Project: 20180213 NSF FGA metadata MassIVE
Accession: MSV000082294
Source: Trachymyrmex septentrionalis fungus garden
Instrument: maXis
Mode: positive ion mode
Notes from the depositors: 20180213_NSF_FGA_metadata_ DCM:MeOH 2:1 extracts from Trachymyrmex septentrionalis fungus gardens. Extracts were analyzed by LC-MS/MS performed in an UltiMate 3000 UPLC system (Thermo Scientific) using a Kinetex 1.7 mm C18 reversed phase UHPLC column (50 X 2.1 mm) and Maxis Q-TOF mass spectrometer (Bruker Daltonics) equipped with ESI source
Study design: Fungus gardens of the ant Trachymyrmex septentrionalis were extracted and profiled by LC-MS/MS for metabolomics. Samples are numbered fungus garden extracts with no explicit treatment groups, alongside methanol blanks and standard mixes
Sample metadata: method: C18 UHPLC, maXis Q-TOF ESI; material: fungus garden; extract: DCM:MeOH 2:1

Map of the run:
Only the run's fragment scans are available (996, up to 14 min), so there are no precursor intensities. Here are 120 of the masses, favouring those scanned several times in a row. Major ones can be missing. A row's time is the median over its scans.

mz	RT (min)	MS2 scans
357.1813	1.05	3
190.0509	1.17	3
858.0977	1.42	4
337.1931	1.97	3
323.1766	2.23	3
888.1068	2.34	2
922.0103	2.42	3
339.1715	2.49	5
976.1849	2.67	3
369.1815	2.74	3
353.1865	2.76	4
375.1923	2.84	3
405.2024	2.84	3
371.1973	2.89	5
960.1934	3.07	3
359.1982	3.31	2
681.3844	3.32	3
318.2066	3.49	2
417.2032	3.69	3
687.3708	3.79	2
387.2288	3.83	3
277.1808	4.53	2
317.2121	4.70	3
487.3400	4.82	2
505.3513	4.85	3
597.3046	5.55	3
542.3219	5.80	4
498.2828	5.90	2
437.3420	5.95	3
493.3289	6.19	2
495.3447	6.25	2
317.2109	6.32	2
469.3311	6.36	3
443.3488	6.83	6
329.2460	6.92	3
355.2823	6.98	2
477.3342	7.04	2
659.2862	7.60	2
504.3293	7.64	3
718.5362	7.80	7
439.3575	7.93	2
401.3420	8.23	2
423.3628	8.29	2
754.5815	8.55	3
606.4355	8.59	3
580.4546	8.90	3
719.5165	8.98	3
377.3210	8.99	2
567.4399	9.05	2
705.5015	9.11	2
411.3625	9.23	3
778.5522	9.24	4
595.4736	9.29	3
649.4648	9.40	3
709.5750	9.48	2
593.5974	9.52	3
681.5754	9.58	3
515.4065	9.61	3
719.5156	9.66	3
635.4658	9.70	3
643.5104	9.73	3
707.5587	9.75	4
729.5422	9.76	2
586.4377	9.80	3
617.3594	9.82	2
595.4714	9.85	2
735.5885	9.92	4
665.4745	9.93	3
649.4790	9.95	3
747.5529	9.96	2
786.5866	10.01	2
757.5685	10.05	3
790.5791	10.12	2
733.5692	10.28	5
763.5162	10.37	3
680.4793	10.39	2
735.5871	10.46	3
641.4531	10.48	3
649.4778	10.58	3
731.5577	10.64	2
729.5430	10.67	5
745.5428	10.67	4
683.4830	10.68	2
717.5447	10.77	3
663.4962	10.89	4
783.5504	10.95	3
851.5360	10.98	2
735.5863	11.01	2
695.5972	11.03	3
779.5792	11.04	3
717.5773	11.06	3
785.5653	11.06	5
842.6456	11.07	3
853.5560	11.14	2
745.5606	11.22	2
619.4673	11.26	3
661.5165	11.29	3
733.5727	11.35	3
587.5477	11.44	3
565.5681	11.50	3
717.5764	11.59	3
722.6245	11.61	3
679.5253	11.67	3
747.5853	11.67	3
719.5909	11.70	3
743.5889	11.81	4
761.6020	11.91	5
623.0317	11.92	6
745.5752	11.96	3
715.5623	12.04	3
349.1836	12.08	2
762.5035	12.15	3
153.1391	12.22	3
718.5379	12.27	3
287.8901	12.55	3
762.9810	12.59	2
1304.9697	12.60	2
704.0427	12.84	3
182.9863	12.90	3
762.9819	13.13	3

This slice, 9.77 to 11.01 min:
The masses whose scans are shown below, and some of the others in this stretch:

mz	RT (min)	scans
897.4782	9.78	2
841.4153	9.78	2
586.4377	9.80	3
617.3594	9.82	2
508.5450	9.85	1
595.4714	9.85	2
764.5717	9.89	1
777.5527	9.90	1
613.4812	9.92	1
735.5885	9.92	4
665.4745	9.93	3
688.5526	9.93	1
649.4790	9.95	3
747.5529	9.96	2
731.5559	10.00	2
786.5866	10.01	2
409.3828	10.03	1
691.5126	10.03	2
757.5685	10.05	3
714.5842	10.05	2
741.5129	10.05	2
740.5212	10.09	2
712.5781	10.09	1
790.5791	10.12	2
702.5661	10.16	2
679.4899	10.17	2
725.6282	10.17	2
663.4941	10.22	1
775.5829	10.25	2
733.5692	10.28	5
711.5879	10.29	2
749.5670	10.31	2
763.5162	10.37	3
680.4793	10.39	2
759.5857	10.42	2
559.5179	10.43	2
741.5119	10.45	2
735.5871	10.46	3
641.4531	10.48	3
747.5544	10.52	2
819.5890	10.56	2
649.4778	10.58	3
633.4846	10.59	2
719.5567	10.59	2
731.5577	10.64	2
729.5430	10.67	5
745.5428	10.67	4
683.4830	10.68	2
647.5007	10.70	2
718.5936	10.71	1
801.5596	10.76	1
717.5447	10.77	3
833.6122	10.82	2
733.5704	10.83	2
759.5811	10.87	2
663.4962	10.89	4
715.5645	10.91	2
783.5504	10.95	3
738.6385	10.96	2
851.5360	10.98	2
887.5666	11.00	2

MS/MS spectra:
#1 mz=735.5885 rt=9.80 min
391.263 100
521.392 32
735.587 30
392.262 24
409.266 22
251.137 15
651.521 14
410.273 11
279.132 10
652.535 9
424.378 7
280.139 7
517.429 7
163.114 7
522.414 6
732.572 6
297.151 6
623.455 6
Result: Tentative composition C43H79N2O7+. (p = 0.53).
Peak formulas, by exact mass:
  251.137 = C13H19N2O3+
  279.132 = C14H19N2O4+
  280.139 = C11H22NO7+
  391.263 = C27H35O2+
  392.262 = C19H38NO7+
  409.266 = C22H37N2O5+
  424.378 = C26H50NO3+
  521.392 = C30H53N2O5+
  522.414 = C31H56NO5+
  651.521 = C39H71O7+ loss of C4H8N2
  735.587 = C43H79N2O7+ (precursor)
Ranked candidates for C43H78N2O7 [M+H]+:
  CCCCC=CCC=CC(CCCCCCC(=O)NCC(=O)NC(CO)C(=O)O)OC(=O)CCCCCCCCCCCCCCCCCCCC 0.13
  other 0.87

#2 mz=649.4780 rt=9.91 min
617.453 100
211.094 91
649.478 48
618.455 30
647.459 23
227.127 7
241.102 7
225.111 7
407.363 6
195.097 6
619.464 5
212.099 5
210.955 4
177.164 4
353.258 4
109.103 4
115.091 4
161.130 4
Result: Likely formula C40H66O5 ([M+Na]+, ion C40H66NaO5+). (p = 0.85).
Peak formulas, by exact mass:
  177.164 = C13H21+
  195.097 = C9H16NaO3+
  225.111 = C12H17O4+
  227.127 = C12H19O4+
  241.102 = C19H13+
  617.453 = C39H62NaO4+ loss of CH4O
  619.464 = C39H64NaO4+ loss of CH2O
  649.478 = C40H66NaO5+ (precursor)

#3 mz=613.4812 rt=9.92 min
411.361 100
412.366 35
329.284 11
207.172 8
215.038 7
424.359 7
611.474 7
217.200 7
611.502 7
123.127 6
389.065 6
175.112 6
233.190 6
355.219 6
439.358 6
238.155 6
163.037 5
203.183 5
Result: Tentative composition C39H65O5+. (p = 0.81).
Peak formulas, by exact mass:
  175.112 = C12H15O+
  233.190 = C16H25O+
  329.284 = C23H37O+
  411.361 = C29H47O+
  439.358 = C30H47O2+

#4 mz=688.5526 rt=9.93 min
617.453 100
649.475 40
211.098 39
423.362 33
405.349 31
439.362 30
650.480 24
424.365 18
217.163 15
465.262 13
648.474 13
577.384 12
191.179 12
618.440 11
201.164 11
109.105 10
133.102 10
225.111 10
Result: Not annotated.

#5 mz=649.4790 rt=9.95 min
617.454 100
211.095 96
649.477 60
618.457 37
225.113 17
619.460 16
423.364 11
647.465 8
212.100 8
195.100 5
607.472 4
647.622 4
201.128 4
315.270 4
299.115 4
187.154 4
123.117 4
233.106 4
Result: Likely formula C40H66O5 ([M+Na]+, ion C40H66NaO5+). (p = 0.86). Class: Prenol lipids.
Peak formulas, by exact mass:
  225.113 = C12H17O4+
  423.364 = C30H47O+
  617.454 = C39H62NaO4+ loss of CH4O
  649.477 = C40H66NaO5+ (precursor)

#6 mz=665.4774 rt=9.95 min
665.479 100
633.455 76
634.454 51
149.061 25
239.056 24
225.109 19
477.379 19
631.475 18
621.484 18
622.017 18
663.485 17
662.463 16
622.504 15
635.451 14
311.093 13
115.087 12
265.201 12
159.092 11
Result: Losses from the precursor: CO2 to 621.484. Fragments with one fitting formula: 115.087 C5H11N2O+.

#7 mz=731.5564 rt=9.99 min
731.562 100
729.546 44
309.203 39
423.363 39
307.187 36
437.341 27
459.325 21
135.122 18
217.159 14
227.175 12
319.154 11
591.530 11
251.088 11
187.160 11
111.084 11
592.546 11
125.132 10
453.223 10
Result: Tentative composition C41H80O8P+.

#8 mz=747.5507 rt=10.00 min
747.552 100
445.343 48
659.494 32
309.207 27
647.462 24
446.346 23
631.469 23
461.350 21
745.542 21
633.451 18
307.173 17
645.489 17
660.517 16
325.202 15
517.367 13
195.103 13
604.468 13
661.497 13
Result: Unknown.

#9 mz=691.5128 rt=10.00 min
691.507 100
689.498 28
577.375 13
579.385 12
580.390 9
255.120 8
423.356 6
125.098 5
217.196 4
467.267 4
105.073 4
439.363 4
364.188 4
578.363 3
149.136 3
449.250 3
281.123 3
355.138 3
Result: Tentative composition C39H72NaO8+. Another ion of the same compound would help confirm this.

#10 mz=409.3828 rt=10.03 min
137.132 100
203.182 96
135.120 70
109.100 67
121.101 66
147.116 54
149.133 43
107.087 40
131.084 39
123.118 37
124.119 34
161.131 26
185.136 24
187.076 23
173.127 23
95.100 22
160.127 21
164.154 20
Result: Tentative composition C30H49+. Some main peaks are unassigned, so the spectrum may be mixed.

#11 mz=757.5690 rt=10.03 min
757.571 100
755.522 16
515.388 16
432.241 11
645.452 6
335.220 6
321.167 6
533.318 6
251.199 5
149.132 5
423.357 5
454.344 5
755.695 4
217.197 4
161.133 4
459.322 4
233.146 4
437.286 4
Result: Fragments with one fitting formula: 161.133 C12H17+, 149.132 C11H17+.

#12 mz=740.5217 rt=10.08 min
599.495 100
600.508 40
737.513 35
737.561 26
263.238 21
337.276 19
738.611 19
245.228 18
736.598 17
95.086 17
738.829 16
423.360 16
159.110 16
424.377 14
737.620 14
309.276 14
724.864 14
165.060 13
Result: Probably PE 36:4, C41H74NO8P, as [M+H]+. (p = 0.74).
Peak formulas, by exact mass:
  95.086 = C7H11+
  245.228 = C18H29+
  263.238 = C18H31O+
  309.276 = C20H37O2+
  424.377 = C26H50NO3+
  600.508 = C35H71NO4P+

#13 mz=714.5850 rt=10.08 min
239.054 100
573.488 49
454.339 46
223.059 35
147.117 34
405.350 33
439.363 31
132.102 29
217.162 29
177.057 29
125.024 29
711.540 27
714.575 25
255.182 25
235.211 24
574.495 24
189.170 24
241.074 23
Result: Fragments with one fitting formula: 147.117 C11H15+, 132.102 C6H14NO2+.

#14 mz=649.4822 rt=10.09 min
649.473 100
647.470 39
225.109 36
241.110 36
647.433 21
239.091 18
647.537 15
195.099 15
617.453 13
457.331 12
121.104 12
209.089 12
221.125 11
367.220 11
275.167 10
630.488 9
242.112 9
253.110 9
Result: Tentative composition C40H66NaO5+. A better scan would help confirm this.

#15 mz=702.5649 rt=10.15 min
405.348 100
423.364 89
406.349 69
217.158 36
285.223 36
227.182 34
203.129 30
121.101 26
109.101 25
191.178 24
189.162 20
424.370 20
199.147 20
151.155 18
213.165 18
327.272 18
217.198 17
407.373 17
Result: Tentative composition C43H76NO6+. (p = 0.72).
Peak formulas, by exact mass:
  109.101 = C8H13+
  121.101 = C9H13+
  189.162 = C14H21+
  191.178 = C14H23+
  199.147 = C15H19+
  203.129 = C10H19O4+
  213.165 = C16H21+
  217.158 = C15H21O+
  406.349 = C22H48NO5+
  423.364 = C30H47O+

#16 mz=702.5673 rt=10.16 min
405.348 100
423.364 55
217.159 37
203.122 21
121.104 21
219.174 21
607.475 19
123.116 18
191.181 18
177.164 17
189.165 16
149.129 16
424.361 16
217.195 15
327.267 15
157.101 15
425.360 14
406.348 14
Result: Tentative composition C43H76NO6+. (p = 0.71).
Peak formulas, by exact mass:
  123.116 = C9H15+
  157.101 = C12H13+
  177.164 = C13H21+
  217.159 = C15H21O+
  217.195 = C16H25+
  219.174 = C15H23O+
  327.267 = C23H35O+
  423.364 = C30H47O+
  425.360 = C26H49O4+
  607.475 = C40H63O4+

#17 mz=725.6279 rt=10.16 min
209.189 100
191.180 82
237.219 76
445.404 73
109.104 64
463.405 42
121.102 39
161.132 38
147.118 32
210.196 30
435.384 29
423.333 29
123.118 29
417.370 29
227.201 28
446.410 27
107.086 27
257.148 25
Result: Fragments with one fitting formula: 161.132 C12H17+, 121.102 C9H13+, 107.086 C8H11+.

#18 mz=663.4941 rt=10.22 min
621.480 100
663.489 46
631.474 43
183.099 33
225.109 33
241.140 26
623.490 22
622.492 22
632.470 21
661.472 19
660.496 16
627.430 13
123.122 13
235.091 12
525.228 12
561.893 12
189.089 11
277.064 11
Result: Losses from the precursor: C2H2O to 621.480.

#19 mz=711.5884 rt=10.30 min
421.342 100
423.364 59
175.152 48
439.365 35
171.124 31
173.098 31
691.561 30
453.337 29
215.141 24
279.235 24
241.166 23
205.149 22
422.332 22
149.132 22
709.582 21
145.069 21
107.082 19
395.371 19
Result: No annotation.

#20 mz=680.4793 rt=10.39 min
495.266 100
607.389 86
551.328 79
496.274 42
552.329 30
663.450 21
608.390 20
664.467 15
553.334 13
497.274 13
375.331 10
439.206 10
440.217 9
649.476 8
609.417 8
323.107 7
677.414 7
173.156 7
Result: Likely Tris(2,4-di-tert-butylphenyl)phosphate, CC(C)(C)c1ccc(OP(=O)(Oc2ccc(C(C)(C)C)cc2C(C)(C)C)Oc2ccc(C(C)(C)C)cc2C(C)(C)C)c(C(C)(C)C)c1 (C42H63O4P, [M+NH4]+). (p = 0.70). Class: Organic phosphoric acids and derivatives.
Peak formulas, by exact mass:
  495.266 = C30H40O4P+
  551.328 = C34H48O4P+
  607.389 = C38H56O4P+ loss of C4H11N
  663.450 = C42H64O4P+ loss of NH3
Ranked candidates for C42H63O4P [M+NH4]+:
  Tris(2,4-di-tert-butylphenyl)phosphate, CC(C)(C)c1ccc(OP(=O)(Oc2ccc(C(C)(C)C)cc2C(C)(C)C)Oc2ccc(C(C)(C)C)cc2C(C)(C)C)c(C(C)(C)C)c1 0.70
  other 0.30

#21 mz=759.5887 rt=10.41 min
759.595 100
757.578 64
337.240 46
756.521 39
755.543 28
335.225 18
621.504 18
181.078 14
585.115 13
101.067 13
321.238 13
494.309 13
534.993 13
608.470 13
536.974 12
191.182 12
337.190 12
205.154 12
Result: Unknown.

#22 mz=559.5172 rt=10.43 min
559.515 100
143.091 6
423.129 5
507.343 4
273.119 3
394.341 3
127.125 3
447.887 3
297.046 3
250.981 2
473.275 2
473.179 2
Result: Ion formula C34H68N2NaO2+; adduct and structure open. Another ion of the same compound would help confirm this.

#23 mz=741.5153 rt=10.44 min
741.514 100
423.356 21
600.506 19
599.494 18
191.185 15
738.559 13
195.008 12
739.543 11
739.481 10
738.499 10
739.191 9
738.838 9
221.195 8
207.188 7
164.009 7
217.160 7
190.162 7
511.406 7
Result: Tentative composition C39H76NNaO8P+. What was isolated is the M+1 isotope of that ion.

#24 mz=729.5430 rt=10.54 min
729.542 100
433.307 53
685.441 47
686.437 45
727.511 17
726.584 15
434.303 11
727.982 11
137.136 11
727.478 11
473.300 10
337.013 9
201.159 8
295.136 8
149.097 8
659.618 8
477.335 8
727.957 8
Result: Fragments with one fitting formula: 149.097 C10H13O+.

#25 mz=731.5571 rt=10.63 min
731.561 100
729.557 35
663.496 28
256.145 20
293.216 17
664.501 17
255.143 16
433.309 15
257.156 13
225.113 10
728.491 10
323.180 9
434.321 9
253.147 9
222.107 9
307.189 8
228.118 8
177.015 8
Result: Losses from the precursor: C5H8 to 663.496.

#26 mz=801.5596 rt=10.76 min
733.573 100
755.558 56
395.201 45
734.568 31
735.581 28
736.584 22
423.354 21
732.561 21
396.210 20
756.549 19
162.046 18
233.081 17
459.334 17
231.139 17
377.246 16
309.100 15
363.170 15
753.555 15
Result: Losses from the precursor: CH2O2 to 755.558, CH4S to 753.555.

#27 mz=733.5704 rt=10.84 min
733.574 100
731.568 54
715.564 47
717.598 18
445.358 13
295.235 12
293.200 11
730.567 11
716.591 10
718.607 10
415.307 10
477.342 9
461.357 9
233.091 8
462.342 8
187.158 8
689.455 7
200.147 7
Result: Losses from the precursor: H2O to 715.564.

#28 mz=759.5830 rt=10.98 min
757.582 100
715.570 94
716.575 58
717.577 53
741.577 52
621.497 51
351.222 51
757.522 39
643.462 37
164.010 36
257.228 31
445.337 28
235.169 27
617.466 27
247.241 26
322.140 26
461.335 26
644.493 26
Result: Losses from the precursor: HNCO to 716.575.

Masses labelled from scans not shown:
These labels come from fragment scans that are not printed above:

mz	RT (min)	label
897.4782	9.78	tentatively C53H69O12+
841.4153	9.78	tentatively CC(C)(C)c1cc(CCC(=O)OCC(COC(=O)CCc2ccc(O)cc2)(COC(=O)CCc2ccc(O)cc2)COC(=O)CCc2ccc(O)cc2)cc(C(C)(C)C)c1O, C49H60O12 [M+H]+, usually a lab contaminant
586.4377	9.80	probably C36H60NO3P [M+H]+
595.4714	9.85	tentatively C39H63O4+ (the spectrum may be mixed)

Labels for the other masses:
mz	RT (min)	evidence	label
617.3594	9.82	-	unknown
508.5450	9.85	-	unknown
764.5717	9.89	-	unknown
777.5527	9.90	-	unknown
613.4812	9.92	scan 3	tentatively C39H65O5+
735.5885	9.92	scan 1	tentatively C43H79N2O7+
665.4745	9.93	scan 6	unknown
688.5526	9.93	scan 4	unknown
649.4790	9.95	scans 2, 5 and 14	probably C40H66O5 [M+Na]+
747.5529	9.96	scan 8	unknown
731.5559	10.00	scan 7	tentatively C41H80O8P+
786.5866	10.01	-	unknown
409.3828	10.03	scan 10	tentatively C30H49+ (the spectrum may be mixed)
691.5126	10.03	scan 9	tentatively C39H72NaO8+
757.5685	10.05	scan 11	unknown
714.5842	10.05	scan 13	unknown
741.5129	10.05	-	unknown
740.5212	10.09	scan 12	likely PE 36:4, C41H74NO8P [M+H]+
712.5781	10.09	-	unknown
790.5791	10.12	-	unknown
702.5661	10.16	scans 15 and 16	tentatively C43H76NO6+
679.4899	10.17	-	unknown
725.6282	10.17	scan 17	unknown
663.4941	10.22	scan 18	unknown
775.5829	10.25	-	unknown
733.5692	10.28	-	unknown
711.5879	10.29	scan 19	unknown
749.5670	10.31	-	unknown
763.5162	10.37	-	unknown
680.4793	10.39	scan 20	likely Tris(2,4-di-tert-butylphenyl)phosphate, C42H63O4P [M+NH4]+, usually a lab contaminant
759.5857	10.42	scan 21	unknown
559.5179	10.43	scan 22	probably C34H68N2NaO2+
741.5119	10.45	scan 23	perhaps an isotope peak of C39H76NNaO8P+
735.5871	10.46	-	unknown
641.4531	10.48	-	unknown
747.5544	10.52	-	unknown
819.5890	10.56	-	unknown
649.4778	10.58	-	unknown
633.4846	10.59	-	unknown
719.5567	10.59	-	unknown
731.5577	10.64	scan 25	unknown
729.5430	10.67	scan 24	unknown
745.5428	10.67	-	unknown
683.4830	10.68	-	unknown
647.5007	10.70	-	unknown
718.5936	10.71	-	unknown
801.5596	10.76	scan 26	unknown
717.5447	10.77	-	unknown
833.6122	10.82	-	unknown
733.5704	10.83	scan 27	unknown
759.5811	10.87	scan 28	unknown
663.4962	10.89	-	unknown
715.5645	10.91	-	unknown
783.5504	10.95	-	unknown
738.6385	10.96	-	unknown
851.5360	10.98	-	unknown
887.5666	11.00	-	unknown